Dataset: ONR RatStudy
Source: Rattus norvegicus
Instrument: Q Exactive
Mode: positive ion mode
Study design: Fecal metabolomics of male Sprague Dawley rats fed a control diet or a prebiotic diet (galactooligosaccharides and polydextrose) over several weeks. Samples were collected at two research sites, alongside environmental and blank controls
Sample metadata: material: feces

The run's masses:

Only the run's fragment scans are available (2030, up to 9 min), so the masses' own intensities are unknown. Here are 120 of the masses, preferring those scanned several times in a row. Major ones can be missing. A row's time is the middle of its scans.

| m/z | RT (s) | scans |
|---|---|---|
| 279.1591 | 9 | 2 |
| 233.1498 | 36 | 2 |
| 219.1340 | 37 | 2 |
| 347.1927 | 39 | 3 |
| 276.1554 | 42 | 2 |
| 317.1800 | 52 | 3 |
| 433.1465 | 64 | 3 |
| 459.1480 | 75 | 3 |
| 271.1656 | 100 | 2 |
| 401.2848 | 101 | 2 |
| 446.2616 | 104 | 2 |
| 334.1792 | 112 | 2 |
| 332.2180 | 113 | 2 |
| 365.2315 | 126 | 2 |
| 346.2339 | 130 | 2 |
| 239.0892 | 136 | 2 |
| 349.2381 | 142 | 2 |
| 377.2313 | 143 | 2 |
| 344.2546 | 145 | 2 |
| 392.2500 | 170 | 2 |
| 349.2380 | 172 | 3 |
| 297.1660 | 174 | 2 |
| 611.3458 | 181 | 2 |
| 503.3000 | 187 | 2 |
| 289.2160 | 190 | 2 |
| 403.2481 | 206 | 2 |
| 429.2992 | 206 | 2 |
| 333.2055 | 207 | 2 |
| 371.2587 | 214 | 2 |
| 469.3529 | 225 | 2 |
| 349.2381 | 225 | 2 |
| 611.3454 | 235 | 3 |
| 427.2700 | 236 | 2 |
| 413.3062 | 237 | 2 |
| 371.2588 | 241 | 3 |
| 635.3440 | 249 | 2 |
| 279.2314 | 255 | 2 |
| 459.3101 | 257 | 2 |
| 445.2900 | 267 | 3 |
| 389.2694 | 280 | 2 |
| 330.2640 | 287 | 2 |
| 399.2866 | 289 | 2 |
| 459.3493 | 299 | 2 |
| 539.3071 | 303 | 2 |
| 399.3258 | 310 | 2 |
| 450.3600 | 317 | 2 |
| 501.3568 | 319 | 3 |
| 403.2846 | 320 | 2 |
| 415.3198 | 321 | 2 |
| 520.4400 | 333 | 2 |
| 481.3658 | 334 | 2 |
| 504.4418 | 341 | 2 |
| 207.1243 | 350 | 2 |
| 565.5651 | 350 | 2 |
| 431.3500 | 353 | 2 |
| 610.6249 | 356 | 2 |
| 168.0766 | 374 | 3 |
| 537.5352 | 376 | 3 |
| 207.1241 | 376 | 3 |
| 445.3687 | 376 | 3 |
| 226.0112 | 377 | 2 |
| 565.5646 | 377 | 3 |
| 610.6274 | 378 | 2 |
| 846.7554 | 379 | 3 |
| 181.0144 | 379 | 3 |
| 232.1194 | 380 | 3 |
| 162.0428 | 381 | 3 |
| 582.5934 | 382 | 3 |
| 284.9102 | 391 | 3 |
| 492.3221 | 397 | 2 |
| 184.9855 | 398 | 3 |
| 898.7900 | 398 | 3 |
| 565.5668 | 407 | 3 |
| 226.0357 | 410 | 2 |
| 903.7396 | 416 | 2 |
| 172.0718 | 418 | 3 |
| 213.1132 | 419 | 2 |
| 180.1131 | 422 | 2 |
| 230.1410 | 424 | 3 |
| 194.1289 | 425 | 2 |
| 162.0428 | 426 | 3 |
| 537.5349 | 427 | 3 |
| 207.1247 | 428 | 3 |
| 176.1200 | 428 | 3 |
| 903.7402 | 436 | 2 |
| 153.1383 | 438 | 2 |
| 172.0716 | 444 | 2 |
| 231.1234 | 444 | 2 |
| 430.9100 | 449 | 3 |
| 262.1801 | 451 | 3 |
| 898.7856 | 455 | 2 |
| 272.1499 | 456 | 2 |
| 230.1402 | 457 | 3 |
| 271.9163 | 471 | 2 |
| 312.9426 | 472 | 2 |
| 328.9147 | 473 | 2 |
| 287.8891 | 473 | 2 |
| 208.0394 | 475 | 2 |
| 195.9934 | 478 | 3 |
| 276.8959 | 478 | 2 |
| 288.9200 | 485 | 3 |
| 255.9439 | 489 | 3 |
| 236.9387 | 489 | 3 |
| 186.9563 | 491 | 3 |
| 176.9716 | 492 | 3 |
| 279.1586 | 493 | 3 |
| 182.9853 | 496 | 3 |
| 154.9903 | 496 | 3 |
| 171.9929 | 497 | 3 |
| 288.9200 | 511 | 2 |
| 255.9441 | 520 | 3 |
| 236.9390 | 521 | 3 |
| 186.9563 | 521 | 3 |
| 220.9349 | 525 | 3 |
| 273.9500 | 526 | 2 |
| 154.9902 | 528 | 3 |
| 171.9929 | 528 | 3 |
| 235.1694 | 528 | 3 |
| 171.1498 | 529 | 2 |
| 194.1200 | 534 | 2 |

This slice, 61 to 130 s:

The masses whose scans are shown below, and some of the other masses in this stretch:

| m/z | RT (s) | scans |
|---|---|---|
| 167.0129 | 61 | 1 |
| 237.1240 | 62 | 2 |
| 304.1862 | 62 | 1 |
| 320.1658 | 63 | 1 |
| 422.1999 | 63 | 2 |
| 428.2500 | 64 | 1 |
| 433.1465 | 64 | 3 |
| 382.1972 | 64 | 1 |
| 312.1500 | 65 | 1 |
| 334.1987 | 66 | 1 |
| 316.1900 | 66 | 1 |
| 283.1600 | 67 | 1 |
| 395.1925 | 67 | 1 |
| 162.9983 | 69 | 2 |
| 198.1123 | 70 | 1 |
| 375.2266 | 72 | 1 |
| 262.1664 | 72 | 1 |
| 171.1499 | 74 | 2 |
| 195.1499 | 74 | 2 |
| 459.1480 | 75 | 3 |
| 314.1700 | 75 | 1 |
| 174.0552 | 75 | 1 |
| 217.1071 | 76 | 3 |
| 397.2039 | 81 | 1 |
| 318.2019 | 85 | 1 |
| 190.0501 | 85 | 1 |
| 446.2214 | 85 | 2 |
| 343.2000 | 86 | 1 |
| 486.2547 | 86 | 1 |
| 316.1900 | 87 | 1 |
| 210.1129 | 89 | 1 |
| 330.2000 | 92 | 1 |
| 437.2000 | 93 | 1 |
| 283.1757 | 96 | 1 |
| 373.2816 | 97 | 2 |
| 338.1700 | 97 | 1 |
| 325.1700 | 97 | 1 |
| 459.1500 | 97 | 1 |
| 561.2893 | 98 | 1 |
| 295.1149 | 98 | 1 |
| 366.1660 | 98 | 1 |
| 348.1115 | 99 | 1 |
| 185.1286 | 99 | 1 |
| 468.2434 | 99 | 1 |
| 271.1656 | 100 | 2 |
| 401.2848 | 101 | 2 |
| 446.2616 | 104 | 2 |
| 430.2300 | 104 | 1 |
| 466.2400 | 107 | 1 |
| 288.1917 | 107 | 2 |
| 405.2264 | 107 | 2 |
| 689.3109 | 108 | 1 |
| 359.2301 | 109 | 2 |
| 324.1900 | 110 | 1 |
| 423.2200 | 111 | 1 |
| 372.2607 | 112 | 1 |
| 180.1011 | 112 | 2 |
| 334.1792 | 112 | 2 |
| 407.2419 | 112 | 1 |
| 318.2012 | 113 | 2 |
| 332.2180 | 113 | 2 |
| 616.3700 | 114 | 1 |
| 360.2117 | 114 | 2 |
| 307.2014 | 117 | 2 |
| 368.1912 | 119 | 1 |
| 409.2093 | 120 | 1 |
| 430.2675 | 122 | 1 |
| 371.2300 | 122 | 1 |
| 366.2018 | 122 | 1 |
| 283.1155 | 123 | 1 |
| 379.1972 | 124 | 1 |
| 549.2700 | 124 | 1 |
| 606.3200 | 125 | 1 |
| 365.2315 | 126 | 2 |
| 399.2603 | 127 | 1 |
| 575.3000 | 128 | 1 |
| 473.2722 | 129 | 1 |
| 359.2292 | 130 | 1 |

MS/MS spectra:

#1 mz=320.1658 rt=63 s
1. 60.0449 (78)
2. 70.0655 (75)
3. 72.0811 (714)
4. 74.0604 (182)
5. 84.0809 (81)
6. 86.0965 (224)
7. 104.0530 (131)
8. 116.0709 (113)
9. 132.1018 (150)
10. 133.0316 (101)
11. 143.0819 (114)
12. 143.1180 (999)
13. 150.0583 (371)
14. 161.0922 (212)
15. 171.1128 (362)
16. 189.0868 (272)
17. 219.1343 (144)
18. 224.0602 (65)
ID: Best ion formula, uncertain: C13H26N3O4S+. This scan alone may not settle the call. (p = 0.53).
Peaks:
  m/z 219.1343 C9H19N2O4+
  m/z 189.0868 C7H13N2O4+
  m/z 171.1128 C8H15N2O2+
  m/z 161.0922 C6H13N2O3+
  m/z 150.0583 C5H12NO2S+
  m/z 143.1180 C7H15N2O+
  m/z 143.0819 C6H11N2O2+
  m/z 133.0316 C5H9O2S+
  m/z 132.1018 C6H14NO2+
  m/z 116.0709 C5H10NO2+
  m/z 104.0530 C4H10NS+
  m/z 86.0965 C5H12N+
  m/z 84.0809 C5H10N+
  m/z 74.0604 C3H8NO+
  m/z 72.0811 C4H10N+
  m/z 70.0655 C4H8N+
  m/z 60.0449 C2H6NO+

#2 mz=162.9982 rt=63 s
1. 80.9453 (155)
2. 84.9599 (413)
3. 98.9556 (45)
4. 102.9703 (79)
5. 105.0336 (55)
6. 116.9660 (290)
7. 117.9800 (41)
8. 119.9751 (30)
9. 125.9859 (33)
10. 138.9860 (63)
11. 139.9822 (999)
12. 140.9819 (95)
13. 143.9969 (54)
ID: Likely inorganic or metal-containing ion. (p = 0.80)

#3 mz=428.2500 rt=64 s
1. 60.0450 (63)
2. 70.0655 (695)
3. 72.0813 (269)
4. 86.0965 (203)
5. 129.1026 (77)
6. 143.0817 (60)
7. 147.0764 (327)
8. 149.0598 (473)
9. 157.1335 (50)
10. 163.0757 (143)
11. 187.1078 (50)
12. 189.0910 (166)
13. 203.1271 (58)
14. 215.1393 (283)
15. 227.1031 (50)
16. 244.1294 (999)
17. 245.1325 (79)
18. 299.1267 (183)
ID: Best ion formula, uncertain: C19H34N5O6+. The call may need more than this one scan. (p = 0.62).
Peaks:
  m/z 299.1267 C16H17N3O3+•
  m/z 244.1294 C10H18N3O4+
  m/z 227.1031 C10H15N2O4+
  m/z 215.1393 C10H19N2O3+
  m/z 203.1271 C10H19O4+
  m/z 189.0910 C12H13O2+
  m/z 187.1078 C8H15N2O3+
  m/z 163.0757 C10H11O2+
  m/z 157.1335 C8H17N2O+
  m/z 149.0598 C9H9O2+
  m/z 147.0764 C5H11N2O3+
  m/z 143.0817 C6H11N2O2+
  m/z 129.1026 C6H13N2O+
  m/z 86.0965 C5H12N+
  m/z 72.0813 C4H10N+
  m/z 70.0655 C4H8N+
  m/z 60.0450 C2H6NO+

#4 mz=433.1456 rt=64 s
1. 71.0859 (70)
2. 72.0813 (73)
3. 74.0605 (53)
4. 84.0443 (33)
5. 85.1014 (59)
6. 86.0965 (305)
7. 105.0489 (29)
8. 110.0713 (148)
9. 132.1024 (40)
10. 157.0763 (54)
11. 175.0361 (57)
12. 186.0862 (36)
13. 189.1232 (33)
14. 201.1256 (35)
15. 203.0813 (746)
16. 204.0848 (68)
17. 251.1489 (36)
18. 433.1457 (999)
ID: Fragments with one fitting formula: 157.0763 C10H9N2+, 132.1024 C6H14NO2+, 86.0965 C5H12N+, 85.1014 C6H13+, 74.0605 C3H8NO+, 72.0813 C4H10N+, 71.0859 C5H11+.

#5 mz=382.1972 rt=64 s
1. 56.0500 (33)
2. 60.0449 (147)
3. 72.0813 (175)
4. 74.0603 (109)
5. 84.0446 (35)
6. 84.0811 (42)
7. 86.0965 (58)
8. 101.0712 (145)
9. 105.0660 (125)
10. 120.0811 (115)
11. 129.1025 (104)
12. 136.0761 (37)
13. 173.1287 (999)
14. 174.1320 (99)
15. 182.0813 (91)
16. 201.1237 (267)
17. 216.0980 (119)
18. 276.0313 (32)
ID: Tentatively Thr-Val-Tyr, CC(C)C(NC(=O)C(N)C(C)O)C(=O)NC(Cc1ccc(O)cc1)C(=O)O or a related isomer (C18H27N3O6, [M+H]+). (p = 0.52).
Peaks:
  m/z 216.0980 C8H14N3O4+
  m/z 201.1237 C9H17N2O3+
  m/z 182.0813 C9H12NO3+
  m/z 173.1287 C8H17N2O2+
  m/z 129.1025 C6H13N2O+
  m/z 120.0811 C8H10N+
  m/z 105.0660 C3H9N2O2+
  m/z 101.0712 C4H9N2O+
  m/z 86.0965 C5H12N+
  m/z 84.0811 C5H10N+
  m/z 74.0603 C3H8NO+
  m/z 72.0813 C4H10N+
  m/z 60.0449 C2H6NO+
Structure candidates for C18H27N3O6 [M+H]+, most likely first:
  Thr-Val-Tyr, CC(C)C(NC(=O)C(N)C(C)O)C(=O)NC(Cc1ccc(O)cc1)C(=O)O: 0.20
  Val-Thr-Tyr, CC(C)C(N)C(=O)NC(C(=O)NC(Cc1ccc(O)cc1)C(=O)O)C(C)O: 0.05
  Ser-Ile-Tyr, CCC(C)C(NC(=O)C(N)CO)C(=O)NC(Cc1ccc(O)cc1)C(=O)O: 0.05
  none of these: 0.70

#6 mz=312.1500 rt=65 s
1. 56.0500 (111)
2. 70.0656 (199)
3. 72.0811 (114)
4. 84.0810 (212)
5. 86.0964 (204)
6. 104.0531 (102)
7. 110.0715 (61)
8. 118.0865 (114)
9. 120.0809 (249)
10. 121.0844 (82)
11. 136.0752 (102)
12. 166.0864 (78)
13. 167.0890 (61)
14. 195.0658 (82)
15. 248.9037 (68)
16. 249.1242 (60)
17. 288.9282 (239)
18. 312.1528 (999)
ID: Fragments with one fitting formula: 120.0809 C8H10N+, 86.0964 C5H12N+, 84.0810 C5H10N+, 72.0811 C4H10N+, 70.0656 C4H8N+, 56.0500 C3H6N+.

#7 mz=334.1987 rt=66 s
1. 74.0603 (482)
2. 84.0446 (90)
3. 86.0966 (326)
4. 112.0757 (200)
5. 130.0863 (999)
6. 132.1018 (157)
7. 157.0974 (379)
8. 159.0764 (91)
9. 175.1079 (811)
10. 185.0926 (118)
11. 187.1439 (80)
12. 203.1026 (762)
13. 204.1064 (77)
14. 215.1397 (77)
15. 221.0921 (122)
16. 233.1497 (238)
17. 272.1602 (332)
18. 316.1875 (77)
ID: Tentatively Thr-Thr-Leu, CC(C)CC(NC(=O)C(NC(=O)C(N)C(C)O)C(C)O)C(=O)O or a related isomer (C14H27N3O6, [M+H]+). (p = 0.51). Likely class: Polypeptides.
Peaks:
  m/z 316.1875 C14H26N3O5+ (loss of H2O)
  m/z 272.1602 C12H22N3O4+ (loss of C2H6O2)
  m/z 233.1497 C10H21N2O4+
  m/z 221.0921 C11H13N2O3+
  m/z 215.1397 C10H19N2O3+
  m/z 203.1026 C8H15N2O4+
  m/z 187.1439 C9H19N2O2+
  m/z 185.0926 C8H13N2O3+
  m/z 175.1079 C7H15N2O3+
  m/z 159.0764 C6H11N2O3+
  m/z 157.0974 C7H13N2O2+
  m/z 132.1018 C6H14NO2+
  m/z 130.0863 C6H12NO2+
  m/z 112.0757 C6H10NO+
  m/z 86.0966 C5H12N+
  m/z 84.0446 C4H6NO+
  m/z 74.0603 C3H8NO+
Structure candidates for C14H27N3O6 [M+H]+, most likely first:
  Thr-Thr-Leu, CC(C)CC(NC(=O)C(NC(=O)C(N)C(C)O)C(C)O)C(=O)O: 0.15
  Thr-Thr-Ile, CCC(C)C(NC(=O)C(NC(=O)C(N)C(C)O)C(C)O)C(=O)O: 0.11
  none of these: 0.74

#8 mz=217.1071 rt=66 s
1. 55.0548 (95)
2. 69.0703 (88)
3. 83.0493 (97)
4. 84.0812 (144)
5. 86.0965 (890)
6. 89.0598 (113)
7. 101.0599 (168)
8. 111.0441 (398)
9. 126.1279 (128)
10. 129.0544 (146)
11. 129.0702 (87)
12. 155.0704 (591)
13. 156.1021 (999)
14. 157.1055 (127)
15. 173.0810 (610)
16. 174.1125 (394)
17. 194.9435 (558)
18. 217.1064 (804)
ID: Fragments with one fitting formula: 89.0598 C4H9O2+, 86.0965 C5H12N+, 84.0812 C5H10N+, 69.0703 C5H9+, 55.0548 C4H7+.

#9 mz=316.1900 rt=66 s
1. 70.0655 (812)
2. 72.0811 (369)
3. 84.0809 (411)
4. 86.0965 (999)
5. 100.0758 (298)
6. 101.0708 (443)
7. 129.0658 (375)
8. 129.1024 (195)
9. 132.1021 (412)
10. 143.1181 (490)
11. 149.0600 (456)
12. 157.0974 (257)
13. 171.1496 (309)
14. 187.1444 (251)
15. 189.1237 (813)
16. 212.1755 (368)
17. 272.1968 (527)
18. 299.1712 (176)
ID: Fragments with one fitting formula: 101.0708 C4H9N2O+, 86.0965 C5H12N+, 84.0809 C5H10N+, 72.0811 C4H10N+, 70.0655 C4H8N+.

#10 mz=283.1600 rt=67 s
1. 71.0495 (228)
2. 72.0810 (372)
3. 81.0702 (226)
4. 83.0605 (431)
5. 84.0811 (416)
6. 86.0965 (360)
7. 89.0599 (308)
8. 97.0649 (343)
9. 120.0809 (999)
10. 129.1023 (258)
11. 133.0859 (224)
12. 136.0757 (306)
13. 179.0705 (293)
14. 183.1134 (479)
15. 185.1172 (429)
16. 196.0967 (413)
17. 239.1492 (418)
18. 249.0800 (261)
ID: Fragments with one fitting formula: 120.0809 C8H10N+, 86.0965 C5H12N+, 84.0811 C5H10N+, 83.0605 C4H7N2+, 81.0702 C6H9+, 72.0810 C4H10N+, 71.0495 C4H7O+.

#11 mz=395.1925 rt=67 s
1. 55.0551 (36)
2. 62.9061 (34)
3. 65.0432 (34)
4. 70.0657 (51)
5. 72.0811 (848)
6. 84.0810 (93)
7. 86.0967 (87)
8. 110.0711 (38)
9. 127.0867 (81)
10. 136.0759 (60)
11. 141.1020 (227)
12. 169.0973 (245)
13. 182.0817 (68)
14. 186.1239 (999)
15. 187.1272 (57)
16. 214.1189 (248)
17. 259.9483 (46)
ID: Tentatively Asn-Val-Tyr, CC(C)C(NC(=O)C(N)CC(N)=O)C(=O)NC(Cc1ccc(O)cc1)C(=O)O or a related isomer (C18H26N4O6, [M+H]+). (p = 0.52).
Peaks:
  m/z 214.1189 C9H16N3O3+
  m/z 186.1239 C8H16N3O2+
  m/z 182.0817 C9H12NO3+
  m/z 169.0973 C8H13N2O2+
  m/z 141.1020 C7H13N2O+
  m/z 136.0759 C8H10NO+
  m/z 127.0867 C6H11N2O+
  m/z 86.0967 C5H12N+
  m/z 84.0810 C5H10N+
  m/z 72.0811 C4H10N+
  m/z 70.0657 C4H8N+

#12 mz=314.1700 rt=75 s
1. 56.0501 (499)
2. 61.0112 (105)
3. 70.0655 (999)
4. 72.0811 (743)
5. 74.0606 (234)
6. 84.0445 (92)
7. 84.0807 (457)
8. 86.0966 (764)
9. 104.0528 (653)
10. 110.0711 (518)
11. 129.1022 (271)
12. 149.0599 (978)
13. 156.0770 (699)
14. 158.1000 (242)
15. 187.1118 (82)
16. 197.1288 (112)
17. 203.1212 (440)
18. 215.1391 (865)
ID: Best ion formula, uncertain: C14H24N3O5+. The call may need more than this one scan. (p = 0.65).
Peaks:
  m/z 215.1391 C10H19N2O3+ (loss of C4H5NO2)
  m/z 197.1288 C10H17N2O2+
  m/z 187.1118 C13H15O+
  m/z 156.0770 C6H10N3O2+
  m/z 149.0599 C9H9O2+
  m/z 129.1022 C6H13N2O+
  m/z 110.0711 C5H8N3+
  m/z 86.0966 C5H12N+
  m/z 84.0807 C5H10N+
  m/z 84.0445 C4H6NO+
  m/z 74.0606 C3H8NO+
  m/z 72.0811 C4H10N+
  m/z 70.0655 C4H8N+
  m/z 56.0501 C3H6N+

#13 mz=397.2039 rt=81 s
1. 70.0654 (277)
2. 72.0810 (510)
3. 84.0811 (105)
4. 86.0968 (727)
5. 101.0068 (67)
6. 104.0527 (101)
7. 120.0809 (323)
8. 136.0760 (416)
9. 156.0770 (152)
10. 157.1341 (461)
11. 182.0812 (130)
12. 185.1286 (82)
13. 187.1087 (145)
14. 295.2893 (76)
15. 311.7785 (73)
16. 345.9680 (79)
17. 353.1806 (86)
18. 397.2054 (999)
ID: Fragments with one fitting formula: 157.1341 C8H17N2O+, 120.0809 C8H10N+, 86.0968 C5H12N+, 84.0811 C5H10N+, 72.0810 C4H10N+, 70.0654 C4H8N+.

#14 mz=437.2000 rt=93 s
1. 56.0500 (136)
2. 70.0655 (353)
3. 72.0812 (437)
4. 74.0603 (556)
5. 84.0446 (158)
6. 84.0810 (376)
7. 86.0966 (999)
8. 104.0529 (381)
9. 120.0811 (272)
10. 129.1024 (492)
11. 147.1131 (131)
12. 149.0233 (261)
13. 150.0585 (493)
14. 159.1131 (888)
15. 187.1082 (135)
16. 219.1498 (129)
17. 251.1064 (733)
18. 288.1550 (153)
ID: Fragments with one fitting formula: 120.0811 C8H10N+, 86.0966 C5H12N+, 84.0810 C5H10N+, 84.0446 C4H6NO+, 74.0603 C3H8NO+, 72.0812 C4H10N+, 70.0655 C4H8N+, 56.0500 C3H6N+.

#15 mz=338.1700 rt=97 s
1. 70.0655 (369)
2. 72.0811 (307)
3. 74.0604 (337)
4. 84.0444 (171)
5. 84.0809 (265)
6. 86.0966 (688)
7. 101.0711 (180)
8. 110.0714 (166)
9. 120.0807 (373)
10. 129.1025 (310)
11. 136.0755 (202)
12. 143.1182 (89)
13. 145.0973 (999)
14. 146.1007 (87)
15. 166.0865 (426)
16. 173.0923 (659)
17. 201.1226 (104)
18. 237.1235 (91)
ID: Tentatively Thr-Ala-Phe, CC(NC(=O)C(N)C(C)O)C(=O)NC(Cc1ccccc1)C(=O)O or a related isomer (C16H23N3O5, [M+H]+). (p = 0.52).
Peaks:
  m/z 237.1235 C12H17N2O3+
  m/z 201.1226 C9H17N2O3+
  m/z 173.0923 C7H13N2O3+
  m/z 166.0865 C9H12NO2+
  m/z 145.0973 C6H13N2O2+
  m/z 143.1182 C7H15N2O+
  m/z 136.0755 C8H10NO+
  m/z 129.1025 C6H13N2O+
  m/z 120.0807 C8H10N+
  m/z 110.0714 C5H8N3+
  m/z 101.0711 C4H9N2O+
  m/z 86.0966 C5H12N+
  m/z 84.0809 C5H10N+
  m/z 84.0444 C4H6NO+
  m/z 74.0604 C3H8NO+
  m/z 72.0811 C4H10N+
  m/z 70.0655 C4H8N+
Structure candidates for C16H23N3O5 [M+H]+, most likely first:
  Thr-Ala-Phe, CC(NC(=O)C(N)C(C)O)C(=O)NC(Cc1ccccc1)C(=O)O: 0.27
  Ala-Thr-Phe, CC(N)C(=O)NC(C(=O)NC(Cc1ccccc1)C(=O)O)C(C)O: 0.05
  none of these: 0.68

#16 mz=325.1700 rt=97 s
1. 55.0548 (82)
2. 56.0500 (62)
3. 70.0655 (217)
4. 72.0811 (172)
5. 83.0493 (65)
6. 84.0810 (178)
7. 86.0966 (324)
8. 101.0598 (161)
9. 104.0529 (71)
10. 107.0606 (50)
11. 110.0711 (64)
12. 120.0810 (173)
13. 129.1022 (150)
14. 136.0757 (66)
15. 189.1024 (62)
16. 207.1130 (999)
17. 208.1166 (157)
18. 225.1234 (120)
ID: Formula candidates: C15H25N4O2S+ 0.09. Fragments with one fitting formula: 120.0810 C8H10N+, 110.0711 C5H8N3+, 107.0606 C6H7N2+, 86.0966 C5H12N+, 84.0810 C5H10N+, 72.0811 C4H10N+, 70.0655 C4H8N+, 56.0500 C3H6N+, 55.0548 C4H7+.

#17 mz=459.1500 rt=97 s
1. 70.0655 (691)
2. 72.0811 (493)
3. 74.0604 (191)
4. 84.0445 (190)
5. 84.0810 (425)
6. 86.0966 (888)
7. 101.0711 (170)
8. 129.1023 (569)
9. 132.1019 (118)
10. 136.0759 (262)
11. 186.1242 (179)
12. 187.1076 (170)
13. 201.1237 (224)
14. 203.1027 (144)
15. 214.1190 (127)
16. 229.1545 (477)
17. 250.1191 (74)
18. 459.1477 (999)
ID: Fragments with one fitting formula: 101.0711 C4H9N2O+, 86.0966 C5H12N+, 84.0810 C5H10N+, 84.0445 C4H6NO+, 74.0604 C3H8NO+, 72.0811 C4H10N+, 70.0655 C4H8N+.

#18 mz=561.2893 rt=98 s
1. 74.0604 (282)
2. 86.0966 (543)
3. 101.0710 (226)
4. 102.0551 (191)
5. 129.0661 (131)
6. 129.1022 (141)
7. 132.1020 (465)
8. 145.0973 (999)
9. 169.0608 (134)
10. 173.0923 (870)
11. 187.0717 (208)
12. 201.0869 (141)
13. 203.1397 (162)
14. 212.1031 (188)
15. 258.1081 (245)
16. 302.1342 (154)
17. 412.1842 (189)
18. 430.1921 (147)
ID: Best ion formula, uncertain: C23H41N6O10+. (p = 0.52).
Peaks:
  m/z 430.1921 C17H28N5O8+
  m/z 412.1842 C17H26N5O7+
  m/z 302.1342 C12H20N3O6+
  m/z 258.1081 C10H16N3O5+
  m/z 212.1031 C9H14N3O3+
  m/z 203.1397 C9H19N2O3+
  m/z 201.0869 C8H13N2O4+
  m/z 173.0923 C7H13N2O3+
  m/z 169.0608 C7H9N2O3+
  m/z 145.0973 C6H13N2O2+
  m/z 132.1020 C6H14NO2+
  m/z 129.1022 C6H13N2O+
  m/z 129.0661 C5H9N2O2+
  m/z 102.0551 C4H8NO2+
  m/z 101.0710 C4H9N2O+
  m/z 86.0966 C5H12N+
  m/z 74.0604 C3H8NO+

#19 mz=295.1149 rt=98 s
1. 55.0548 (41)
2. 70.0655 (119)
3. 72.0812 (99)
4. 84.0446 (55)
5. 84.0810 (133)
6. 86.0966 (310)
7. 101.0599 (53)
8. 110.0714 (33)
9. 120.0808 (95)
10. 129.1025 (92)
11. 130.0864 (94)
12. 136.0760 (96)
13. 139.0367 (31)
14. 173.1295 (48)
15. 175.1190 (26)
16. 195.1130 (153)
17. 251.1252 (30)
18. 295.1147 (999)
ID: Ion C11H15N6O4+, likely [M+H]+ of C11H14N6O4; structure open. This scan alone may not settle the call. (p = 0.89).
Peaks:
  m/z 295.1147 C11H15N6O4+ precursor
  m/z 251.1252 C10H15N6O2+ (loss of CO2)
  m/z 136.0760 C8H10NO+
  m/z 130.0864 C6H12NO2+
  m/z 120.0808 C8H10N+
  m/z 110.0714 C5H8N3+
  m/z 101.0599 C5H9O2+
  m/z 86.0966 C5H12N+
  m/z 84.0810 C5H10N+
  m/z 84.0446 C4H6NO+
  m/z 72.0812 C4H10N+
  m/z 70.0655 C4H8N+
  m/z 55.0548 C4H7+
Structure candidates for C11H14N6O4 [M+H]+, most likely first:
  COC(=O)C(NC(=O)Nc1ncnc2nc[nH]c12)C(C)O (in silico): 0.17
  none of these: 0.83

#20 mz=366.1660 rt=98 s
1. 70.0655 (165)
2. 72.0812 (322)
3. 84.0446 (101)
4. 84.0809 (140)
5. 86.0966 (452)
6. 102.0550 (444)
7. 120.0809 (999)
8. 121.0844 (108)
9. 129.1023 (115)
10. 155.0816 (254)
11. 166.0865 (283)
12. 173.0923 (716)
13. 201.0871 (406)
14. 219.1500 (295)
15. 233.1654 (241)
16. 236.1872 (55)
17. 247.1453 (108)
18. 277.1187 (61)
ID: Tentatively Glu-Ala-Phe, CC(NC(=O)C(N)CCC(=O)O)C(=O)NC(Cc1ccccc1)C(=O)O or a related isomer (C17H23N3O6, [M+H]+). (p = 0.52).
Peaks:
  m/z 277.1187 C14H17N2O4+ (loss of C3H7NO2)
  m/z 247.1453 C14H19N2O2+
  m/z 233.1654 C14H21N2O+
  m/z 219.1500 C13H19N2O+
  m/z 201.0871 C8H13N2O4+
  m/z 173.0923 C7H13N2O3+
  m/z 166.0865 C9H12NO2+
  m/z 155.0816 C7H11N2O2+
  m/z 129.1023 C6H13N2O+
  m/z 120.0809 C8H10N+
  m/z 102.0550 C4H8NO2+
  m/z 86.0966 C5H12N+
  m/z 84.0809 C5H10N+
  m/z 84.0446 C4H6NO+
  m/z 72.0812 C4H10N+
  m/z 70.0655 C4H8N+
Structure candidates for C17H23N3O6 [M+H]+, most likely first:
  Glu-Ala-Phe, CC(NC(=O)C(N)CCC(=O)O)C(=O)NC(Cc1ccccc1)C(=O)O: 0.42
  none of these: 0.58

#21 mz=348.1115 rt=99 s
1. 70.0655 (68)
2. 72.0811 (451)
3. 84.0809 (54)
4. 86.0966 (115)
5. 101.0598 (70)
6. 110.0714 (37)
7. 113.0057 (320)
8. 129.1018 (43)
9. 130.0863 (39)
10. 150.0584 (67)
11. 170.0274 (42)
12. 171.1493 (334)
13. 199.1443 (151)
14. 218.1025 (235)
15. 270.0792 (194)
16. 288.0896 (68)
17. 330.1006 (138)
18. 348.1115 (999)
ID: Mass differences fit H2O to 330.1006, C2H4O2 to 288.0896. Fragments with one fitting formula: 86.0966 C5H12N+, 84.0809 C5H10N+, 72.0811 C4H10N+, 70.0655 C4H8N+.

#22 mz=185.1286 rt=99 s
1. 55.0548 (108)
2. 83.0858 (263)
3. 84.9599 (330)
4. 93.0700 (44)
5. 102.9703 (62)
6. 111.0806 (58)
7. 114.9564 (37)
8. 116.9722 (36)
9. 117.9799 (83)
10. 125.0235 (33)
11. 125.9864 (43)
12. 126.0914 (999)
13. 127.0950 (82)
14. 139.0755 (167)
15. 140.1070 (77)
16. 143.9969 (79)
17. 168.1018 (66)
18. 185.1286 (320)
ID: Ion C9H17N2O2+, likely [M+H]+ of C9H16N2O2; structure open. This scan alone may not settle the call. (p = 0.71).
Peaks:
  m/z 185.1286 C9H17N2O2+ precursor
  m/z 168.1018 C9H14NO2+ (loss of NH3)
  m/z 140.1070 C8H14NO+ (loss of CH3NO)
  m/z 139.0755 C8H11O2+ (loss of CH6N2)
  m/z 126.0914 C7H12NO+ (loss of C2H5NO)
  m/z 111.0806 C7H11O+ (loss of C2H6N2O)
  m/z 93.0700 C7H9+ (loss of C2H8N2O2)
  m/z 83.0858 C6H11+
  m/z 55.0548 C4H7+

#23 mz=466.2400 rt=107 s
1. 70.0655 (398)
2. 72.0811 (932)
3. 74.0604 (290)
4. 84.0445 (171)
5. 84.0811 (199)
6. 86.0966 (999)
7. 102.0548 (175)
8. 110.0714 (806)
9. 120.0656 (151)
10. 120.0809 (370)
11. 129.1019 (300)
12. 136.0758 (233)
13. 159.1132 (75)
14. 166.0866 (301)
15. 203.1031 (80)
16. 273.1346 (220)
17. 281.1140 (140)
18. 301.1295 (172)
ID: Formula candidates: C19H36N3O10+ 0.09. Fragments with one fitting formula: 120.0809 C8H10N+, 120.0656 C4H10NO3+, 102.0548 C4H8NO2+, 86.0966 C5H12N+, 84.0811 C5H10N+, 84.0445 C4H6NO+, 74.0604 C3H8NO+, 72.0811 C4H10N+, 70.0655 C4H8N+.

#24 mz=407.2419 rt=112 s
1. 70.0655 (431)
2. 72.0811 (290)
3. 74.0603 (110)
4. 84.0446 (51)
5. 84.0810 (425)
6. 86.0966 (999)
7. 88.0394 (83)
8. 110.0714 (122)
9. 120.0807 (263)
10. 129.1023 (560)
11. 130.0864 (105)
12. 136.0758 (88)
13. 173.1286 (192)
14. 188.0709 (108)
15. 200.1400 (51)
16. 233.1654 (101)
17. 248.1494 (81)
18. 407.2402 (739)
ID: Fragments with one fitting formula: 120.0807 C8H10N+, 88.0394 C3H6NO2+, 86.0966 C5H12N+, 84.0810 C5H10N+, 84.0446 C4H6NO+, 74.0603 C3H8NO+, 72.0811 C4H10N+, 70.0655 C4H8N+.

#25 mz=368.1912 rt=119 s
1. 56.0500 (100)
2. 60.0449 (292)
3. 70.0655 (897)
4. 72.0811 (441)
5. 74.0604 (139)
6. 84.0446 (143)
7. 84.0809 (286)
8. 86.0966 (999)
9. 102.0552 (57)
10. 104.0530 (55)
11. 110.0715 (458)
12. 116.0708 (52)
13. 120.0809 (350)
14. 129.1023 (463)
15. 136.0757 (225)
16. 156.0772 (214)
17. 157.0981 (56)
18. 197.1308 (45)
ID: Fragments with one fitting formula: 120.0809 C8H10N+, 116.0708 C5H10NO2+, 102.0552 C4H8NO2+, 86.0966 C5H12N+, 84.0809 C5H10N+, 84.0446 C4H6NO+, 74.0604 C3H8NO+, 72.0811 C4H10N+, 70.0655 C4H8N+, 60.0449 C2H6NO+, 56.0500 C3H6N+.

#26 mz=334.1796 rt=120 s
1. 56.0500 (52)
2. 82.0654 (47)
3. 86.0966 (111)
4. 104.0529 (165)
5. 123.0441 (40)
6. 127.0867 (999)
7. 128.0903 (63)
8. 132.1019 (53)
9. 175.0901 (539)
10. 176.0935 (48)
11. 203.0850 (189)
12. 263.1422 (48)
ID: Level 3: related to the [M+H]+ ion of Met-Leu, CSCCC(N)C(=O)NC(CC(C)C)C(=O)O, with +C3H5NO (+71.0371 Da). So [M+H]+ of C14H27N3O4S. The scaffold is a hypothesis.
Peaks:
  m/z 263.1422 C11H23N2O3S+ (loss of C3H5NO)
  m/z 175.0901 C7H15N2OS+
  m/z 132.1019 C6H14NO2+
  m/z 127.0867 C6H11N2O+
  m/z 104.0529 C4H10NS+
  m/z 86.0966 C5H12N+
  m/z 56.0500 C3H6N+

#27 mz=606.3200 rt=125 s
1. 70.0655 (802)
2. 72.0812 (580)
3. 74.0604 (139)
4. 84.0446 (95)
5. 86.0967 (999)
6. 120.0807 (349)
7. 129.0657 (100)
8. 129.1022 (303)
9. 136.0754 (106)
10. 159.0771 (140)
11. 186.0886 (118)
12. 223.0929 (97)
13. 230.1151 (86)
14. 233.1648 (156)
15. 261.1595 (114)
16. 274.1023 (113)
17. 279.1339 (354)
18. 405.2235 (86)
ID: Fragments with one fitting formula: 129.0657 C5H9N2O2+, 120.0807 C8H10N+, 86.0967 C5H12N+, 84.0446 C4H6NO+, 74.0604 C3H8NO+, 72.0812 C4H10N+, 70.0655 C4H8N+.

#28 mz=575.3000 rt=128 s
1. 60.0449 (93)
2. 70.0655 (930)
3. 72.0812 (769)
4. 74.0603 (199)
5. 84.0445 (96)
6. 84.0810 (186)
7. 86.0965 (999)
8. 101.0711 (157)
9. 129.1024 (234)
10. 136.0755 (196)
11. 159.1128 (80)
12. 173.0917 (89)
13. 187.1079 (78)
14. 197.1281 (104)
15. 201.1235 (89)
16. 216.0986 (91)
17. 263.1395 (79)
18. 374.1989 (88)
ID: Fragments with one fitting formula: 173.0917 C7H13N2O3+, 101.0711 C4H9N2O+, 86.0965 C5H12N+, 84.0810 C5H10N+, 84.0445 C4H6NO+, 74.0603 C3H8NO+, 72.0812 C4H10N+, 70.0655 C4H8N+, 60.0449 C2H6NO+.

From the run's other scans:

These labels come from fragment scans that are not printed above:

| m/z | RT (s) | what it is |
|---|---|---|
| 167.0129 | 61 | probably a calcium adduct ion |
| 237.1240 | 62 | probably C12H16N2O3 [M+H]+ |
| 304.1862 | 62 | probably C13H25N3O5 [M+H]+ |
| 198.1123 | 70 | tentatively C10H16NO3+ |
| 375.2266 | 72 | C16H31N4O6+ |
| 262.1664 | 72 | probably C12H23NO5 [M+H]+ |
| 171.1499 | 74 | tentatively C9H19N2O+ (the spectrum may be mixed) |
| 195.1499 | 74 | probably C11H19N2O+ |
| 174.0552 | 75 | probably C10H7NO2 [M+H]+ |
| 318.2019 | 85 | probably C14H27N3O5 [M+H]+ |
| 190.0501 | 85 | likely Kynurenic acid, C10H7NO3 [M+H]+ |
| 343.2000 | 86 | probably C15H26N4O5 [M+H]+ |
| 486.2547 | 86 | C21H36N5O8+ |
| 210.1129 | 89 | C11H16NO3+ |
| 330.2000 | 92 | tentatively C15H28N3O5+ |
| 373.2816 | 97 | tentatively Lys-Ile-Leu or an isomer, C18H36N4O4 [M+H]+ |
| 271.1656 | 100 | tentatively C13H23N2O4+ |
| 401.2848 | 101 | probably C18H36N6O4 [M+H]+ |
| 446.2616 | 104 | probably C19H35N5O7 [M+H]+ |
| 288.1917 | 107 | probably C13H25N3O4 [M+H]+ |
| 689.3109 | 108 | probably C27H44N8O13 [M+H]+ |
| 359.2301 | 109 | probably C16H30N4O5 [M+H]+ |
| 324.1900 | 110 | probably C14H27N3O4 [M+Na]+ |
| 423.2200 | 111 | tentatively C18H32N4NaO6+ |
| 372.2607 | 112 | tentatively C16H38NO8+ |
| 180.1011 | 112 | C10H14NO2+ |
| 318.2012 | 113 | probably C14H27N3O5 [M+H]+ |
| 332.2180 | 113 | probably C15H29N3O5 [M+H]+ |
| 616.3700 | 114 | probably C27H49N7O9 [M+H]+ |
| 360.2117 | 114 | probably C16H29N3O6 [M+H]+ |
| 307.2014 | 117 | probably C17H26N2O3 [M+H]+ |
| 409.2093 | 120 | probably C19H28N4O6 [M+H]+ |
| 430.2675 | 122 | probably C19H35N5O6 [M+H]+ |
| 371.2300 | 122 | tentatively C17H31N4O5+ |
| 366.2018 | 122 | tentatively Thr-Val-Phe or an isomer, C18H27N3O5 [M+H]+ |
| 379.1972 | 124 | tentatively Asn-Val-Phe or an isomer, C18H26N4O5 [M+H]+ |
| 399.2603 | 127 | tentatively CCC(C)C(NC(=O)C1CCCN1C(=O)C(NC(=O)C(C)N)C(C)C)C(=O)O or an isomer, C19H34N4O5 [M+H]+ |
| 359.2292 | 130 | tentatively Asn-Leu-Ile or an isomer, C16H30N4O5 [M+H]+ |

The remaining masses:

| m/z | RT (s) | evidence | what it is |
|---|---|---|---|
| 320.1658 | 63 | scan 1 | tentatively C13H26N3O4S+ |
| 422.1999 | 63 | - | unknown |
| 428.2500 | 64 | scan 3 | tentatively C19H34N5O6+ |
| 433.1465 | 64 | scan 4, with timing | probably [M+K]+ of the molecule that gives 395.1925 (tentatively Asn-Val-Tyr or an isomer) |
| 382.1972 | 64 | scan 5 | tentatively Thr-Val-Tyr or an isomer, C18H27N3O6 [M+H]+ |
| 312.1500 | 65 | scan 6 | unknown |
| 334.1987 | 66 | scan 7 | tentatively Thr-Thr-Leu or an isomer, C14H27N3O6 [M+H]+ |
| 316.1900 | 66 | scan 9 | unknown |
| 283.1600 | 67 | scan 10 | unknown |
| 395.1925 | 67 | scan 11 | tentatively Asn-Val-Tyr or an isomer, C18H26N4O6 [M+H]+ |
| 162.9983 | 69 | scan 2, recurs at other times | probably an inorganic or metal-containing ion (perhaps background, or a peak's tail) |
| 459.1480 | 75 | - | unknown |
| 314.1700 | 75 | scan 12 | tentatively C14H24N3O5+ |
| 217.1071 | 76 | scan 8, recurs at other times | unknown (perhaps background, or a peak's tail) |
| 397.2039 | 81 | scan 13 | unknown |
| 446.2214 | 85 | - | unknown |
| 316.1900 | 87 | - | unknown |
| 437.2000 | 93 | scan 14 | unknown |
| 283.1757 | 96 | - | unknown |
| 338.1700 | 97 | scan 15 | tentatively Thr-Ala-Phe or an isomer, C16H23N3O5 [M+H]+ |
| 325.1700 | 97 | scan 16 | unknown |
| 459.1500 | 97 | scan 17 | unknown |
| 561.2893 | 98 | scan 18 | tentatively C23H41N6O10+ |
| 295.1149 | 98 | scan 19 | probably C11H14N6O4 [M+H]+ |
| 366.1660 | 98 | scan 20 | tentatively Glu-Ala-Phe or an isomer, C17H23N3O6 [M+H]+ |
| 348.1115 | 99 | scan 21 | unknown |
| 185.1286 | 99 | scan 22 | probably C9H16N2O2 [M+H]+ |
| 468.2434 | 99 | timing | probably [M+Na]+ of the molecule that gives 446.2616 (C19H35N5O7) |
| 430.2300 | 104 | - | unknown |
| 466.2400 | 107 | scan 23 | unknown |
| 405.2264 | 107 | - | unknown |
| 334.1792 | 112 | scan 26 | probably C14H27N3O4S [M+H]+ |
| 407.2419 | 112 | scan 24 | unknown |
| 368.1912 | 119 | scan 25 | unknown |
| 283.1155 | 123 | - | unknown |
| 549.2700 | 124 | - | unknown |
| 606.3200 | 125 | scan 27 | unknown |
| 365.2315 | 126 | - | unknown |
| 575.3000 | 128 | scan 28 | unknown |
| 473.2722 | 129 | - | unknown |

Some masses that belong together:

- At 67 s, 2 masses probably come from one molecule, tentatively Asn-Val-Tyr or an isomer (C18H26N4O6): 395.1925 [M+H]+ and 433.1465 [M+K]+.
- At 104 s, 2 masses probably come from one molecule, C19H35N5O7: 446.2616 [M+H]+ and 468.2434 [M+Na]+.